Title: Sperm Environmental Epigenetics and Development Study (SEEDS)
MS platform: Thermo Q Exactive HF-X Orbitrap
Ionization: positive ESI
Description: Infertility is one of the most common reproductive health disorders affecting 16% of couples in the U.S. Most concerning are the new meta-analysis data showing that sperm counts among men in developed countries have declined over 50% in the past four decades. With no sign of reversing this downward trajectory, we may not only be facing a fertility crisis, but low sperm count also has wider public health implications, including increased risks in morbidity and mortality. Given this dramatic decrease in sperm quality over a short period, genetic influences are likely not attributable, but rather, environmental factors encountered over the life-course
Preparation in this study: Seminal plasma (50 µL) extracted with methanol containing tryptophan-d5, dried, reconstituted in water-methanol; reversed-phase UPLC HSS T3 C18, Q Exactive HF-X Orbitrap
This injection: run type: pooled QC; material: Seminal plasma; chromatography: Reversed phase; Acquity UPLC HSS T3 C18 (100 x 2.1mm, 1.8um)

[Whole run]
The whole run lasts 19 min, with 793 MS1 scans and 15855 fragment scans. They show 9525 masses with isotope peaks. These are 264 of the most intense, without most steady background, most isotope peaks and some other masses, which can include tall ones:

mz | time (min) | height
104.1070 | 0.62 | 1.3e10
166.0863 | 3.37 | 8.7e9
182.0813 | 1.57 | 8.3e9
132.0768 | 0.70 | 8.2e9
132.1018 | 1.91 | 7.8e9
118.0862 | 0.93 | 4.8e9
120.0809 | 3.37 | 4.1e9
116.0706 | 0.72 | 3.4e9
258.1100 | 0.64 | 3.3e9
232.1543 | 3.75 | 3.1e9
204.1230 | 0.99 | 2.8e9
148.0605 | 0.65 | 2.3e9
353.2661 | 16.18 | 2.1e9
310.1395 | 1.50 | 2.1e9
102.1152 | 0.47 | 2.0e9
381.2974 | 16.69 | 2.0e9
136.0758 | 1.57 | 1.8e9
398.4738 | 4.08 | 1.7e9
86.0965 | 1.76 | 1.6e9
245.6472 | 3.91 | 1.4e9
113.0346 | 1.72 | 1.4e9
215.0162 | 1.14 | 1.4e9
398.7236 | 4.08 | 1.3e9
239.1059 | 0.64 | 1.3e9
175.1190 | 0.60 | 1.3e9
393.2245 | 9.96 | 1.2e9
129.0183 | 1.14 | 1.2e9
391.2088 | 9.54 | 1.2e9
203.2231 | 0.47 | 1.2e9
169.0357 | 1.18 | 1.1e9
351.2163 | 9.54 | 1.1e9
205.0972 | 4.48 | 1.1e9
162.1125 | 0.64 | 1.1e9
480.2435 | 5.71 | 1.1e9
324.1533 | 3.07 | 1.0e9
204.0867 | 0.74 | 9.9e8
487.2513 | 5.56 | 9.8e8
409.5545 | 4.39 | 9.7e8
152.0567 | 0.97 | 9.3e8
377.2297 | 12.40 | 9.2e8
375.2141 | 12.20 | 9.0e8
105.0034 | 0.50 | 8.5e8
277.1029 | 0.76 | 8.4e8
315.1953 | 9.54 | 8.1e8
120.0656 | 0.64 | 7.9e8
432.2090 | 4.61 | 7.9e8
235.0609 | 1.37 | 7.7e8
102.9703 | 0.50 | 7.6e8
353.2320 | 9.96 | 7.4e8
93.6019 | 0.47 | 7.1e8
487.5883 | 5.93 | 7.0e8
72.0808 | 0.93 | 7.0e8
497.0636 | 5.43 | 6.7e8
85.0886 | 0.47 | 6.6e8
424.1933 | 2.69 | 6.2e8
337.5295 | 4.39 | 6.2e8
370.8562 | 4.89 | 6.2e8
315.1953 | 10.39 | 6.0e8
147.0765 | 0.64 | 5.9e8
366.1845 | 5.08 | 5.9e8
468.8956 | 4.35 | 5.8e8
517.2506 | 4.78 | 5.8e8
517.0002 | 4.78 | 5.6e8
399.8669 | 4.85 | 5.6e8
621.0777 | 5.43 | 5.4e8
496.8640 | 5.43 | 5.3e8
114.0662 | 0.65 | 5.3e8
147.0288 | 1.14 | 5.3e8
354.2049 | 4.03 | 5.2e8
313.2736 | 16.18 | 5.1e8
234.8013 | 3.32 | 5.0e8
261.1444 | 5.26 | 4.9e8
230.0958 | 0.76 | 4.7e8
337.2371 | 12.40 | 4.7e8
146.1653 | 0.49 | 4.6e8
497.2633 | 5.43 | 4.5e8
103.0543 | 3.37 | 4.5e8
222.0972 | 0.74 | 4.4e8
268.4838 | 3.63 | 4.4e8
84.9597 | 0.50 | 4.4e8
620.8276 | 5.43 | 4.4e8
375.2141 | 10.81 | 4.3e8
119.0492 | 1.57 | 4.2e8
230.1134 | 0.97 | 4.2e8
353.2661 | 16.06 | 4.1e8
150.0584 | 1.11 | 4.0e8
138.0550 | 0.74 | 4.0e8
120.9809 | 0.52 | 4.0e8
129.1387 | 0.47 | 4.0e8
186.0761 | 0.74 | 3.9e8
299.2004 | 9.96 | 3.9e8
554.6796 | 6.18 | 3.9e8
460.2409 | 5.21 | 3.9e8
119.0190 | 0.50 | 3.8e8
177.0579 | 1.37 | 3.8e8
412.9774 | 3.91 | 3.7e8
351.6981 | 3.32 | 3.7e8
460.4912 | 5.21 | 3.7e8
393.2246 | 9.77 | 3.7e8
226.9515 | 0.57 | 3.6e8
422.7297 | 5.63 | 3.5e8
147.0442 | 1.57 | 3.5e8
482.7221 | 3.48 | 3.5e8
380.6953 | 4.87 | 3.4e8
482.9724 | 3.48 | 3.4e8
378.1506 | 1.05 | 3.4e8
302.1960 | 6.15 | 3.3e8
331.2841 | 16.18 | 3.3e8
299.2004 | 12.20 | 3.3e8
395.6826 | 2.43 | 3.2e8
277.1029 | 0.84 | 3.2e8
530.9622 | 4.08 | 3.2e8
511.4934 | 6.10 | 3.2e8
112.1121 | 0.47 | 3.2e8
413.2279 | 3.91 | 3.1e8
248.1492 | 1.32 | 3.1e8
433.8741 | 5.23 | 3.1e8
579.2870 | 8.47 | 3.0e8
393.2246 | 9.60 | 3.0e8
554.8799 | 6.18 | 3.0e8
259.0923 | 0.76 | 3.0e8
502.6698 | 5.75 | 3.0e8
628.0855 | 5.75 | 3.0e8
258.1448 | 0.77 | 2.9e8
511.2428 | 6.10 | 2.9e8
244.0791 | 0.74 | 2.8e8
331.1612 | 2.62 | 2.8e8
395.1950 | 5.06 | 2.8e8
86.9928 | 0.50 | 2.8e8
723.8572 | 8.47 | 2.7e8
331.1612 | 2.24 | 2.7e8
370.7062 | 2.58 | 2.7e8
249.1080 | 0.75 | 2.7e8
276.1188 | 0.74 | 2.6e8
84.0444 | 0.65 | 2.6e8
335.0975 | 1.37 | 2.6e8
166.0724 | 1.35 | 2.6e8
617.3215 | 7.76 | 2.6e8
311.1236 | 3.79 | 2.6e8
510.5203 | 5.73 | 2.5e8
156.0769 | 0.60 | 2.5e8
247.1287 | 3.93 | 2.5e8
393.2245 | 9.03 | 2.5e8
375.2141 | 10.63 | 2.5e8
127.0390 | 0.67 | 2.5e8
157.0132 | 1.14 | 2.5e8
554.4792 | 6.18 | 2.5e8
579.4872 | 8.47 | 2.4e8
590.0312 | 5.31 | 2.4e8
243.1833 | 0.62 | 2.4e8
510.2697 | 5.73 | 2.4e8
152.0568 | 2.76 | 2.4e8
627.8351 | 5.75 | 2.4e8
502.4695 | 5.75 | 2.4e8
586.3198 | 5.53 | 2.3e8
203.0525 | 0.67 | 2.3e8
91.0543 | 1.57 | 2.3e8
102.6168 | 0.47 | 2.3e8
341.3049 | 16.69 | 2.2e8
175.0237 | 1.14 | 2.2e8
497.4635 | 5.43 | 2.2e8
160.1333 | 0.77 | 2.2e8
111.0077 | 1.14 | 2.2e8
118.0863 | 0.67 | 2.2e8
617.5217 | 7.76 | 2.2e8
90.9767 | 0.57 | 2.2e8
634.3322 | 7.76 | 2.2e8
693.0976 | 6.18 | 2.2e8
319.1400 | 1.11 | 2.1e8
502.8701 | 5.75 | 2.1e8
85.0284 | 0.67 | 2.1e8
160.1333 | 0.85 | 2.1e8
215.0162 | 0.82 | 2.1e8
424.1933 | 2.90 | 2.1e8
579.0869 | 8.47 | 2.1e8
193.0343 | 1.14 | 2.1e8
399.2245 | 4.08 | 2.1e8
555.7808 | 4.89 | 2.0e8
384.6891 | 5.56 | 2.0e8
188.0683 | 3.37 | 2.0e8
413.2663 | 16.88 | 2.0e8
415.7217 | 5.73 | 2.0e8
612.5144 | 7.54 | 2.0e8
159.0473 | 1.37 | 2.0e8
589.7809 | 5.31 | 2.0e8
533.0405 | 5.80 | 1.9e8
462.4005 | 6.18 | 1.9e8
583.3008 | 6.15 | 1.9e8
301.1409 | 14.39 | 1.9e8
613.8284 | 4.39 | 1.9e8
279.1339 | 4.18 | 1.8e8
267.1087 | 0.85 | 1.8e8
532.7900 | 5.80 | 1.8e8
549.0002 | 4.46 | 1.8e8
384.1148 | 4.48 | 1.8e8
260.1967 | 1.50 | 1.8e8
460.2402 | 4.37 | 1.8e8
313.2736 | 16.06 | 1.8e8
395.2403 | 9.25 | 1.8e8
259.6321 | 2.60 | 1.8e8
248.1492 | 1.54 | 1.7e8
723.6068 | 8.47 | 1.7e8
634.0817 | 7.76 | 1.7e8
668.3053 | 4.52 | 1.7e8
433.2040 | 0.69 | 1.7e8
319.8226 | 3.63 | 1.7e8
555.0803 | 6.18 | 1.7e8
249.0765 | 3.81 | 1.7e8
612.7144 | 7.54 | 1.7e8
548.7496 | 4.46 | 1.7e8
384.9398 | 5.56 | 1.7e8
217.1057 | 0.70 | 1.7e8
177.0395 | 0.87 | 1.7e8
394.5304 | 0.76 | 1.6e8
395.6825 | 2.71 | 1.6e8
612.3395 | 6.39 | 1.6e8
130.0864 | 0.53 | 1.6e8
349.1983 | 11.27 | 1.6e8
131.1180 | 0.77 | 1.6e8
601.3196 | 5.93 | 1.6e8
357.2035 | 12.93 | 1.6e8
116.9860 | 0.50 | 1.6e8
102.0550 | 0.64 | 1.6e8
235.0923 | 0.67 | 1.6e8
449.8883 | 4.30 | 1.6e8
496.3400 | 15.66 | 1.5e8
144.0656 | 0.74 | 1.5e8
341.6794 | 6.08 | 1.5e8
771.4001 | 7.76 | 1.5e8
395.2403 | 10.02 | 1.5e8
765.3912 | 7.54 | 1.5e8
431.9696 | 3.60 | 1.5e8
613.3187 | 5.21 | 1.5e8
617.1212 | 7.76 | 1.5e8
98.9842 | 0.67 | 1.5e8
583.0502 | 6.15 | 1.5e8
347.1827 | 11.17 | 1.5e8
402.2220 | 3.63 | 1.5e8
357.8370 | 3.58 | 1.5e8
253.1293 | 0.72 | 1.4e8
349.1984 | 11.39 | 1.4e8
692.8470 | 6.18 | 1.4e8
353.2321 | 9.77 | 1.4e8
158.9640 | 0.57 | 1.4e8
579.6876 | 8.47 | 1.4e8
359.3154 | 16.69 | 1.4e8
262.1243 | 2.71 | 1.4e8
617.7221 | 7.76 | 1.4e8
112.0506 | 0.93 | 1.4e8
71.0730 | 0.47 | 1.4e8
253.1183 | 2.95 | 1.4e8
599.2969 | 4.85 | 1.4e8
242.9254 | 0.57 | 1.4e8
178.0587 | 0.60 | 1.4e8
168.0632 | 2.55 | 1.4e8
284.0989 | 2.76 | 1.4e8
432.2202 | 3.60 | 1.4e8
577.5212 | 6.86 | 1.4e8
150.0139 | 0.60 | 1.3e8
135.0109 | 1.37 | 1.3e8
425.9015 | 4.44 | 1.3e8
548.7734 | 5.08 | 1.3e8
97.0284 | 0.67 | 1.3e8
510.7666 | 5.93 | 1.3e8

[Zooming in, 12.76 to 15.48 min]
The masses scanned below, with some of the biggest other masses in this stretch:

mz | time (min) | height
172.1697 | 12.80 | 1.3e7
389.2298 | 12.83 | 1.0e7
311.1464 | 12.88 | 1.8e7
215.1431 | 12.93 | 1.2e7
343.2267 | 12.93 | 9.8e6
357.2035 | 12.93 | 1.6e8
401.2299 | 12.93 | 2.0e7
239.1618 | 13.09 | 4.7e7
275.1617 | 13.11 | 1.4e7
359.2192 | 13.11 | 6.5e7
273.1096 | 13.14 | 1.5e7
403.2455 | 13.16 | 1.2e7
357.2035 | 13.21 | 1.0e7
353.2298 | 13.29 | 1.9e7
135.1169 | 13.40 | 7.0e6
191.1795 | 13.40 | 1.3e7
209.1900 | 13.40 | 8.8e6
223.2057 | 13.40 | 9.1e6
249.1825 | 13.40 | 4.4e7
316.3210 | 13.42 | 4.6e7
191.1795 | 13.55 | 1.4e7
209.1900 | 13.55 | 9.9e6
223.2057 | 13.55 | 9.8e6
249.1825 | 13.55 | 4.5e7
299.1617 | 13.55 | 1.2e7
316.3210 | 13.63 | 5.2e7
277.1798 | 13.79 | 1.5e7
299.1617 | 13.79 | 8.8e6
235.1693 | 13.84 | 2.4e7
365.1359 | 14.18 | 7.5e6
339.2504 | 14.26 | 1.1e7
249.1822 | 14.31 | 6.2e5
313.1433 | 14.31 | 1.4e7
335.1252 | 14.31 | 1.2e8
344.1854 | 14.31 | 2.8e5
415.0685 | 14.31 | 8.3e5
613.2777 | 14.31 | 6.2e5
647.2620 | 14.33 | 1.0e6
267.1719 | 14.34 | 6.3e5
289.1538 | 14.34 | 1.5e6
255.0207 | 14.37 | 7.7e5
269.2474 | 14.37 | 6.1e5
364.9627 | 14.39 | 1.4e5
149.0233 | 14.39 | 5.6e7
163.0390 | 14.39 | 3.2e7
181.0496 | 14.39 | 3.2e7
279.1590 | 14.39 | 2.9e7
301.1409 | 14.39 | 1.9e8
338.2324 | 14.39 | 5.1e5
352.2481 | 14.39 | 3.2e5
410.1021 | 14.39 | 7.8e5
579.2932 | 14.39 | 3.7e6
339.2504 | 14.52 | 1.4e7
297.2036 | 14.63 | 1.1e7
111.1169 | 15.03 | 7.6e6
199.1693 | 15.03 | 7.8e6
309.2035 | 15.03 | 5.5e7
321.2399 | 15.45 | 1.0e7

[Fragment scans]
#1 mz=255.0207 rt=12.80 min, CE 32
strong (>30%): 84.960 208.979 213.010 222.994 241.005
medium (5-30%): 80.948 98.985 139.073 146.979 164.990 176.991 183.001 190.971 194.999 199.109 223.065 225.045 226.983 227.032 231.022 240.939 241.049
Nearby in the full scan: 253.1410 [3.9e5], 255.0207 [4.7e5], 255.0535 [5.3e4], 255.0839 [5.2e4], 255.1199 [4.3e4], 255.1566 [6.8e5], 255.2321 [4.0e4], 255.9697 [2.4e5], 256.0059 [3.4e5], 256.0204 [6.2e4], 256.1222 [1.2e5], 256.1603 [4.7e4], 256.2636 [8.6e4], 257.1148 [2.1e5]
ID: Probably not a sample metabolite as such: calcium adduct ion, CaC6H15O6S+. Confidence 0.57. The spectrum may be mixed.

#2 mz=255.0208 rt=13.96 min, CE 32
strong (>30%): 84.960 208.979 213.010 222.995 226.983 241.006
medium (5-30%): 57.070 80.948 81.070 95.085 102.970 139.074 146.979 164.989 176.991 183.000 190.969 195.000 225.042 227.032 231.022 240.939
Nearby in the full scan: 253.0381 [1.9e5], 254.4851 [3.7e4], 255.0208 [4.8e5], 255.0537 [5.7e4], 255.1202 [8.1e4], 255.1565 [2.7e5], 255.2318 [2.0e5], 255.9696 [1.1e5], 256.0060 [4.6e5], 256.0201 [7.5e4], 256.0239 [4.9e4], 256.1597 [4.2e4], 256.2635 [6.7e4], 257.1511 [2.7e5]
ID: Probably not a sample metabolite as such: calcium adduct ion, CaC6H15O6S+. Confidence 0.57. The spectrum may be mixed.

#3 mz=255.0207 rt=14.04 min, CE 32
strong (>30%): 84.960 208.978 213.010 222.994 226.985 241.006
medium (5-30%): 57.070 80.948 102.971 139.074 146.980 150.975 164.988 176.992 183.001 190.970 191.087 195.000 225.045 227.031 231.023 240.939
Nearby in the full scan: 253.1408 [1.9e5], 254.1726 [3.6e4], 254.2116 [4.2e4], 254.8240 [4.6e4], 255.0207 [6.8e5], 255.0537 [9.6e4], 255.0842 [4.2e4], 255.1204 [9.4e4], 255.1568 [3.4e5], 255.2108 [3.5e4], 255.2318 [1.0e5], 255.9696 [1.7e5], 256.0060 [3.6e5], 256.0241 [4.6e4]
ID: Probably not a sample metabolite as such: calcium adduct ion, CaC6H15O6S+. Confidence 0.57. The spectrum may be mixed.

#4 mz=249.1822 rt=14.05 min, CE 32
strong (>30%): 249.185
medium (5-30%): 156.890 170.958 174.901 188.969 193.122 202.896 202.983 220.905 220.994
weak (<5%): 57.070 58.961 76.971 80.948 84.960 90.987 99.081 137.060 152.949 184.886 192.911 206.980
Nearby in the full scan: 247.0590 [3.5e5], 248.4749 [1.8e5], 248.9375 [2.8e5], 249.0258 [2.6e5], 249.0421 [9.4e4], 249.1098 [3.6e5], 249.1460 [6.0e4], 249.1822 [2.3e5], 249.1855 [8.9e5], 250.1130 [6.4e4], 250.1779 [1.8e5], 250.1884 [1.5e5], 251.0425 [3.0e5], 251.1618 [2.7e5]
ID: Likely inorganic or metal-containing ion. Confidence 0.80. The spectrum may be mixed.

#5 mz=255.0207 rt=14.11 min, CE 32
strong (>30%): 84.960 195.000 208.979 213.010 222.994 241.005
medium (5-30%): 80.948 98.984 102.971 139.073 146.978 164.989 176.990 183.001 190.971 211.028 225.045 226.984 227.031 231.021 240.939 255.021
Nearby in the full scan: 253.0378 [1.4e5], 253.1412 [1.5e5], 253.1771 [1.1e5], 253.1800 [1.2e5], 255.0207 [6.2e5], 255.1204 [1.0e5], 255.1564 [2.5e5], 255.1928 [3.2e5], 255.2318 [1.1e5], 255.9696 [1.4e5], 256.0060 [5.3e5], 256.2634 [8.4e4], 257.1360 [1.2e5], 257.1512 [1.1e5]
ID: Probably not a sample metabolite as such: calcium adduct ion, CaC6H15O6S+. Confidence 0.57. The spectrum may be mixed.

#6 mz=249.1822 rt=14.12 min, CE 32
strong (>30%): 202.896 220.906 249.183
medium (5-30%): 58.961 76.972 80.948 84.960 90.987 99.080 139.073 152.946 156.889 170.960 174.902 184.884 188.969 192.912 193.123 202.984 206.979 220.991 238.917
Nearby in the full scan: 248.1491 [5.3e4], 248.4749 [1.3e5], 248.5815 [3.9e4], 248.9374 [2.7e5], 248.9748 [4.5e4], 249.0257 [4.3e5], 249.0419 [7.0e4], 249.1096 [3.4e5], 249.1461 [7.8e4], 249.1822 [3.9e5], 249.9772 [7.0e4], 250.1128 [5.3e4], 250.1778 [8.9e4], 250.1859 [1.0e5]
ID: The ion is C14H26NaO2+. Another ion of the same compound would help confirm this. Some main peaks are unassigned, so the spectrum may be mixed. The spectrum may be mixed.

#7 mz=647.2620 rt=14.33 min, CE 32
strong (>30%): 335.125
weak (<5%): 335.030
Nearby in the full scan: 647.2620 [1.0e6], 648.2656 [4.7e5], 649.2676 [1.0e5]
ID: Tentative composition C38H40NaO8+. Confidence 0.60.
Assigned peaks:
335.125 C19H20NaO4+

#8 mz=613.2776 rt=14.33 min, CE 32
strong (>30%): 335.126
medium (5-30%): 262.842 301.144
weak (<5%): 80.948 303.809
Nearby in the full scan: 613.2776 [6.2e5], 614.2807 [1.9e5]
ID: Ranked ion formulas (unconfirmed): C30H46O11P+ 0.29; C35H42NaO8+ 0.14. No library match.

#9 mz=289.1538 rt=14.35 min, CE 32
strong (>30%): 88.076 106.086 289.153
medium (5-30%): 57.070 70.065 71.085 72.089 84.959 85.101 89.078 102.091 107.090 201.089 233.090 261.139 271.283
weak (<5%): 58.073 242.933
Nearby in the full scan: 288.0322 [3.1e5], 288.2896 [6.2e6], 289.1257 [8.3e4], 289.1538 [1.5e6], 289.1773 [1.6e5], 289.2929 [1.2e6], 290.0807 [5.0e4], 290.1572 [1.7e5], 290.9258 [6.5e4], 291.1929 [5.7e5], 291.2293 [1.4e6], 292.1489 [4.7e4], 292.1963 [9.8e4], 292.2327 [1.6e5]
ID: Small ions: 106.086 C4H12NO2+, 102.091 C5H12NO+, 88.076 C4H10NO+, 85.101 C6H13+, 71.085 C5H11+, 70.065 C4H8N+, 57.070 C4H9+. No formula scored well. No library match. The spectrum may be mixed.

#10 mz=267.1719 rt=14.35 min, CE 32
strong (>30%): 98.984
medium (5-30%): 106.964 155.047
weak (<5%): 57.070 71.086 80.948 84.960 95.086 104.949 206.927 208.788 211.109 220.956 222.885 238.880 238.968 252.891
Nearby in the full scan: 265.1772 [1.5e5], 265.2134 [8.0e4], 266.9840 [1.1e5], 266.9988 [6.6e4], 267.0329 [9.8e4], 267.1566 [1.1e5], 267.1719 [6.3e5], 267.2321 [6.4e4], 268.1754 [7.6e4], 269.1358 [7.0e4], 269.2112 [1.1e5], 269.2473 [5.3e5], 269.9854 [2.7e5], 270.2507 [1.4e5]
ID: Likely Tributyl phosphate, CCCCOP(=O)(OCCCC)OCCCC (C12H27O4P, [M+H]+). Confidence 0.88. Class: Organic phosphoric acids and derivatives.
Assigned peaks:
98.984 H4O4P+ loss of C12H24
155.047 C4H12O4P+ loss of C8H16
Possible structures for C12H27O4P [M+H]+ (probability):
Tributyl phosphate, CCCCOP(=O)(OCCCC)OCCCC 0.88
something else 0.12

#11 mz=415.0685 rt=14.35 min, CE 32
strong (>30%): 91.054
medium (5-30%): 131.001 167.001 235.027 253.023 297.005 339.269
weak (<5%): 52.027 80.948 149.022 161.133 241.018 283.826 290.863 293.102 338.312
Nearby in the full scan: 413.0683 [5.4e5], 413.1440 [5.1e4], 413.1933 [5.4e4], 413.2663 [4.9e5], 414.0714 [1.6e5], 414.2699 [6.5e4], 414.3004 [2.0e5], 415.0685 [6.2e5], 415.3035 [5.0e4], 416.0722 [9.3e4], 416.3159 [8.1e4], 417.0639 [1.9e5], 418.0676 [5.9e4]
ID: Small ions: 91.054 C7H7+. Ranked ion formulas (unconfirmed): C12H20ClN4O8S+ 0.24; C16H16N4NaO6S+ 0.09. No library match.

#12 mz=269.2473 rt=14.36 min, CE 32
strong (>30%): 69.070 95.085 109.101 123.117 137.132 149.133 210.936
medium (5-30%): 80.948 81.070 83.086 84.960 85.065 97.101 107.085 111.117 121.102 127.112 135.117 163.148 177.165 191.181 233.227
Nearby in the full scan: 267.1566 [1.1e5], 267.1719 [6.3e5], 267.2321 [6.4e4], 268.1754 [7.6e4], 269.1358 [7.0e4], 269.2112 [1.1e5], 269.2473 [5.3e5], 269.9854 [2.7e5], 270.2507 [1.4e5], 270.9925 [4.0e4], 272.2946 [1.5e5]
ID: Ion C17H33O2+, likely [M+H]+ of C17H32O2; structure open. Confidence 0.83.
Assigned peaks:
69.070 C5H9+
81.070 C6H9+ loss of C11H24O2
83.086 C6H11+ loss of C11H22O2
85.065 C5H9O+ loss of C12H24O
95.085 C7H11+ loss of C10H22O2
97.101 C7H13+ loss of C10H20O2
107.085 C8H11+
109.101 C8H13+ loss of C9H20O2
111.117 C8H15+ loss of C9H18O2
121.102 C9H13+
123.117 C9H15+ loss of C8H18O2
127.112 C8H15O+ loss of C9H18O
135.117 C10H15+
137.132 C10H17+ loss of C7H16O2
191.181 C14H23+
233.227 C17H29+ loss of 2 H2O
Possible structures for C17H32O2 [M+H]+ (probability):
CC(O)CC1C(C)(O)CCC2C(C)(C)CCCC21C 0.16
something else 0.84

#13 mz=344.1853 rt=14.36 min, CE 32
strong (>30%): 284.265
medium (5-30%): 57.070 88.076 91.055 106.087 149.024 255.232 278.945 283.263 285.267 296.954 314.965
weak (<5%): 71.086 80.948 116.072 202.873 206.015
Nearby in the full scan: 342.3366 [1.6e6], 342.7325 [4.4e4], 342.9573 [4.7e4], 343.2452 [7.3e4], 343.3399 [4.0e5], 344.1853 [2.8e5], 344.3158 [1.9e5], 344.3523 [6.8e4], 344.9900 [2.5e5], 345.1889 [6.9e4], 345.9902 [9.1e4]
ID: Tentative composition C20H26NO4+.

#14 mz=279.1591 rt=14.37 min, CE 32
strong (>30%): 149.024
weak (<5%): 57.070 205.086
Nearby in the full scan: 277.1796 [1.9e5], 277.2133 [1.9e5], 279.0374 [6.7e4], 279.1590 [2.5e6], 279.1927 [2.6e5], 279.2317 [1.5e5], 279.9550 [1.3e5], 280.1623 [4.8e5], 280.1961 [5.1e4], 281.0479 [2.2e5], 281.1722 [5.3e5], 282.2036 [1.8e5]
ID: Tentatively Dibutyl phthalate, CCCCOC(=O)c1ccccc1C(=O)OCCCC or a related isomer (C16H22O4, [M+H]+). Confidence 0.52.
Assigned peaks:
149.024 C8H5O3+ loss of C8H18O
Possible structures for C16H22O4 [M+H]+ (probability):
Dibutyl phthalate, CCCCOC(=O)c1ccccc1C(=O)OCCCC 0.48
Diisobutyl phthalate, CC(C)COC(=O)c1ccccc1C(=O)OCC(C)C 0.10
Octyl hydrogen phthalate, CCCCCCCCOC(=O)c1ccccc1C(=O)O 0.06
Butyl isobutyl phthalate, CCCCOC(=O)c1ccccc1C(=O)OCC(C)C 0.05
something else 0.31

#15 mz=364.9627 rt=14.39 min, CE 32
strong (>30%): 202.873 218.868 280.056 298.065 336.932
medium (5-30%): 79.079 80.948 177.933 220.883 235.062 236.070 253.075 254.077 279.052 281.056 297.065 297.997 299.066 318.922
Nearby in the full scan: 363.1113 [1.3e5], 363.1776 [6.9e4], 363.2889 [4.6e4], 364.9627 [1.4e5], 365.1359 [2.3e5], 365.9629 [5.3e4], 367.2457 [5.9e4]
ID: Likely inorganic or metal-containing ion. This scan alone may not settle the call. Confidence 0.78. The spectrum may be mixed.

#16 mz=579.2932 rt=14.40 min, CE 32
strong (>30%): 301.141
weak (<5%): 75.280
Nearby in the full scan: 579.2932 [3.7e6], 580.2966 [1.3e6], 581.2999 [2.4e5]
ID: Elutes with scan 14, and together they fit one molecule, C16H22O4, as [M+H]+ there and [2M+Na]+ here. The ion is then C32H44NaO8+.
Assigned peaks:
301.141 C16H22NaO4+

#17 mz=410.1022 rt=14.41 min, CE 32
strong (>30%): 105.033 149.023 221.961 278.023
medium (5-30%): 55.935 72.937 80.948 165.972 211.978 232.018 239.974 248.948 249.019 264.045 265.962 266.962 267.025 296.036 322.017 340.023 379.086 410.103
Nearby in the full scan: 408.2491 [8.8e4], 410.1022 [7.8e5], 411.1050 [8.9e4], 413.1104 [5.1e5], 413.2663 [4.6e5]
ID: Ranked ion formulas (unconfirmed): C17H20N3O7S+ 0.10. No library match.

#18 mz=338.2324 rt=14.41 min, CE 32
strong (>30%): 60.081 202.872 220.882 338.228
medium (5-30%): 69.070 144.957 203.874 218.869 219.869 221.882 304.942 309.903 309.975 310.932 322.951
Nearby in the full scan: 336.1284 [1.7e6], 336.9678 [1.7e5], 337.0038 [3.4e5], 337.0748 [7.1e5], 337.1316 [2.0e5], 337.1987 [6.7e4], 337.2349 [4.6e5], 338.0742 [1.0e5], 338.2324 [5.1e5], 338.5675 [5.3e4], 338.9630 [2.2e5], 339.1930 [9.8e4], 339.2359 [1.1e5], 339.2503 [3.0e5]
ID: Small ions: 69.070 C5H9+, 60.081 C3H10N+. No formula scored well. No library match.

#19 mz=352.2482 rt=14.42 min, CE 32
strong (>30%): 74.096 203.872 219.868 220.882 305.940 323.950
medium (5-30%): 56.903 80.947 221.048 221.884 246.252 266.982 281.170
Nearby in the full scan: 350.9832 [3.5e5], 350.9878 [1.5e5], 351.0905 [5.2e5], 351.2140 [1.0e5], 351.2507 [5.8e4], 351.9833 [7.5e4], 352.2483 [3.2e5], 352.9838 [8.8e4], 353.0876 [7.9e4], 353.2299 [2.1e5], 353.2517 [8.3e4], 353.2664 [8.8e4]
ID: Tentative composition C20H34NO4+. Some main peaks are unassigned, so the spectrum may be mixed.

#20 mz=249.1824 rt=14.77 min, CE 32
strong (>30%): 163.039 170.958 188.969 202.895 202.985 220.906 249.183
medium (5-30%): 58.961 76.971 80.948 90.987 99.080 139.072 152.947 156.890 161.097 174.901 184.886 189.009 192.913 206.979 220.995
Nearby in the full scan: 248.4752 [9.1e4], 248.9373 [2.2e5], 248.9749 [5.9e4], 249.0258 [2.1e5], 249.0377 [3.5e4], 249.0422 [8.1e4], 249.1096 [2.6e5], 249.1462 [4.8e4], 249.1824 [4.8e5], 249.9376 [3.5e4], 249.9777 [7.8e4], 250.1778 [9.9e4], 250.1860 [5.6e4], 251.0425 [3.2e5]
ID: Likely inorganic or metal-containing ion. Confidence 0.80. The spectrum may be mixed.

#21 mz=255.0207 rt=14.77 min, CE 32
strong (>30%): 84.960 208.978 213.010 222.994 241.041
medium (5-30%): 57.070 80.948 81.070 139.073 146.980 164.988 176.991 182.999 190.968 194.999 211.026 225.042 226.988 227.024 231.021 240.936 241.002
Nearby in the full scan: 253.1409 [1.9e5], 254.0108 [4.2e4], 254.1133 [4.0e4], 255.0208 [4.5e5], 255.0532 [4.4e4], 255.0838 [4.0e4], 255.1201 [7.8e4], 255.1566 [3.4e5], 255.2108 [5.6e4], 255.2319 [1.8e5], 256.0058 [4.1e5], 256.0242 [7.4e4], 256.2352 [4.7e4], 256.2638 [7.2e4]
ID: Probably not a sample metabolite as such: calcium adduct ion, CaC6H15O6S+. Confidence 0.57. The spectrum may be mixed.

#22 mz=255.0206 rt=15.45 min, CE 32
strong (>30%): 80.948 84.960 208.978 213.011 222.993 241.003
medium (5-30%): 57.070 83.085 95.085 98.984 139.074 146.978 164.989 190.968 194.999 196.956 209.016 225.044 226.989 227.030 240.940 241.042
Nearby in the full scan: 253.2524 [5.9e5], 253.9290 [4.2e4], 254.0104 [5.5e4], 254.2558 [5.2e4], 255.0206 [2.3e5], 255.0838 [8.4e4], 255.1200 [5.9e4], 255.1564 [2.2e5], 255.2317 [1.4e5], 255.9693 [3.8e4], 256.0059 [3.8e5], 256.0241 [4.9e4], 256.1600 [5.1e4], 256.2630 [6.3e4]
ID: Probably not a sample metabolite as such: calcium adduct ion, CaC6H15O6S+. Confidence 0.57. The spectrum may be mixed.

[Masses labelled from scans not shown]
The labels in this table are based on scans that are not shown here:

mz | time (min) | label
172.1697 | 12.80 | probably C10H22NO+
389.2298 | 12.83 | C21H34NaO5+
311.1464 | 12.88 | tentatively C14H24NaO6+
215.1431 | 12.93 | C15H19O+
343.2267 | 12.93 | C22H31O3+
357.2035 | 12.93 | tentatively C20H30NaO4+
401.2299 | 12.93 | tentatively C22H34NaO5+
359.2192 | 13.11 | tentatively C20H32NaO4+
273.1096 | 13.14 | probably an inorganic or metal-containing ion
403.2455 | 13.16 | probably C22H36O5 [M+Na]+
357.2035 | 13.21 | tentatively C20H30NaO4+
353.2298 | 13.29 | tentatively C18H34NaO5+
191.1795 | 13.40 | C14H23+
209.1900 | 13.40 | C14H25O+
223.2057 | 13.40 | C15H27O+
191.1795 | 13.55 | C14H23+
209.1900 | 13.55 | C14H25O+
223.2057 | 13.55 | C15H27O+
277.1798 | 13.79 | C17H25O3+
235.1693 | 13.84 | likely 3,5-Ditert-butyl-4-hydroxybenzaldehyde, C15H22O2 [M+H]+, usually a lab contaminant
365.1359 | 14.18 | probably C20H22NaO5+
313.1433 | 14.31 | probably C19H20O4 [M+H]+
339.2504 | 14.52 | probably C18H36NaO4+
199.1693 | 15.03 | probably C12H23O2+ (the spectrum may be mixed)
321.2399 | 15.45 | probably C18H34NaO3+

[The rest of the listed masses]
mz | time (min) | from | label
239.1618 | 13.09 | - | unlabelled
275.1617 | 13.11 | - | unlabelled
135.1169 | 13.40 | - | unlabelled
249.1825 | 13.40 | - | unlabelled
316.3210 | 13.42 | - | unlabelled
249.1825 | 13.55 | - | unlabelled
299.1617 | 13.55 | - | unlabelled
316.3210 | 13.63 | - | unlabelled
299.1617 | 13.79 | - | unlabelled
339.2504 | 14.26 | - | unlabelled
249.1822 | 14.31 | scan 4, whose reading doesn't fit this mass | unlabelled
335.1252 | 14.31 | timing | probably [M+Na]+ of the molecule that gives 313.1433 (C19H20O4)
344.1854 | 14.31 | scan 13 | tentatively C20H26NO4+
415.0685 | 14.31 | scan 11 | unlabelled
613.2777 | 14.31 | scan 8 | unlabelled
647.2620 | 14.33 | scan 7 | tentatively C38H40NaO8+
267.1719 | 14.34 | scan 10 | likely Tributyl phosphate, C12H27O4P [M+H]+, usually a lab contaminant
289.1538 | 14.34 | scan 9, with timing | probably [M+Na]+ of the molecule that gives 267.1719 (likely Tributyl phosphate), usually a lab contaminant
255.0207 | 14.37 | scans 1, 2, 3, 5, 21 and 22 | probably a calcium adduct ion
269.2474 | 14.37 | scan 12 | probably C17H32O2 [M+H]+
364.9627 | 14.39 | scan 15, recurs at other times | probably an inorganic or metal-containing ion (perhaps background, or a peak's tail)
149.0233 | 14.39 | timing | probably an in-source fragment of the molecule that gives 279.1590 (tentatively Dibutyl phthalate or an isomer), usually a lab contaminant
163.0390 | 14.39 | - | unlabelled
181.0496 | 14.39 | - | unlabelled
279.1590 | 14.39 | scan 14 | tentatively Dibutyl phthalate or an isomer, C16H22O4 [M+H]+, usually a lab contaminant
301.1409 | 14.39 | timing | probably [M+Na]+ of the molecule that gives 279.1590 (tentatively Dibutyl phthalate or an isomer), usually a lab contaminant
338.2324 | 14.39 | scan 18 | unlabelled
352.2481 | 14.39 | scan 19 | tentatively C20H34NO4+ (the spectrum may be mixed)
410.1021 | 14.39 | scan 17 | unlabelled
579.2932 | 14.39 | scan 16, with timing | probably [2M+Na]+ of the molecule that gives 279.1590 (tentatively Dibutyl phthalate or an isomer), usually a lab contaminant
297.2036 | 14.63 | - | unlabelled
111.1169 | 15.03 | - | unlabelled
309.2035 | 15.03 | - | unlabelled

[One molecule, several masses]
- At 14.31 min, 2 masses probably come from one molecule, C19H20O4: 313.1433 [M+H]+ and 335.1252 [M+Na]+.
- At 14.34 min, 2 masses probably come from one molecule, likely Tributyl phosphate (C12H27O4P), usually a lab contaminant: 267.1719 [M+H]+ and 289.1538 [M+Na]+.
- At 14.39 min, 4 masses probably come from one molecule, tentatively Dibutyl phthalate or an isomer (C16H22O4), usually a lab contaminant: 279.1590 [M+H]+, 301.1409 [M+Na]+, 579.2932 [2M+Na]+ and 149.0233 fragment.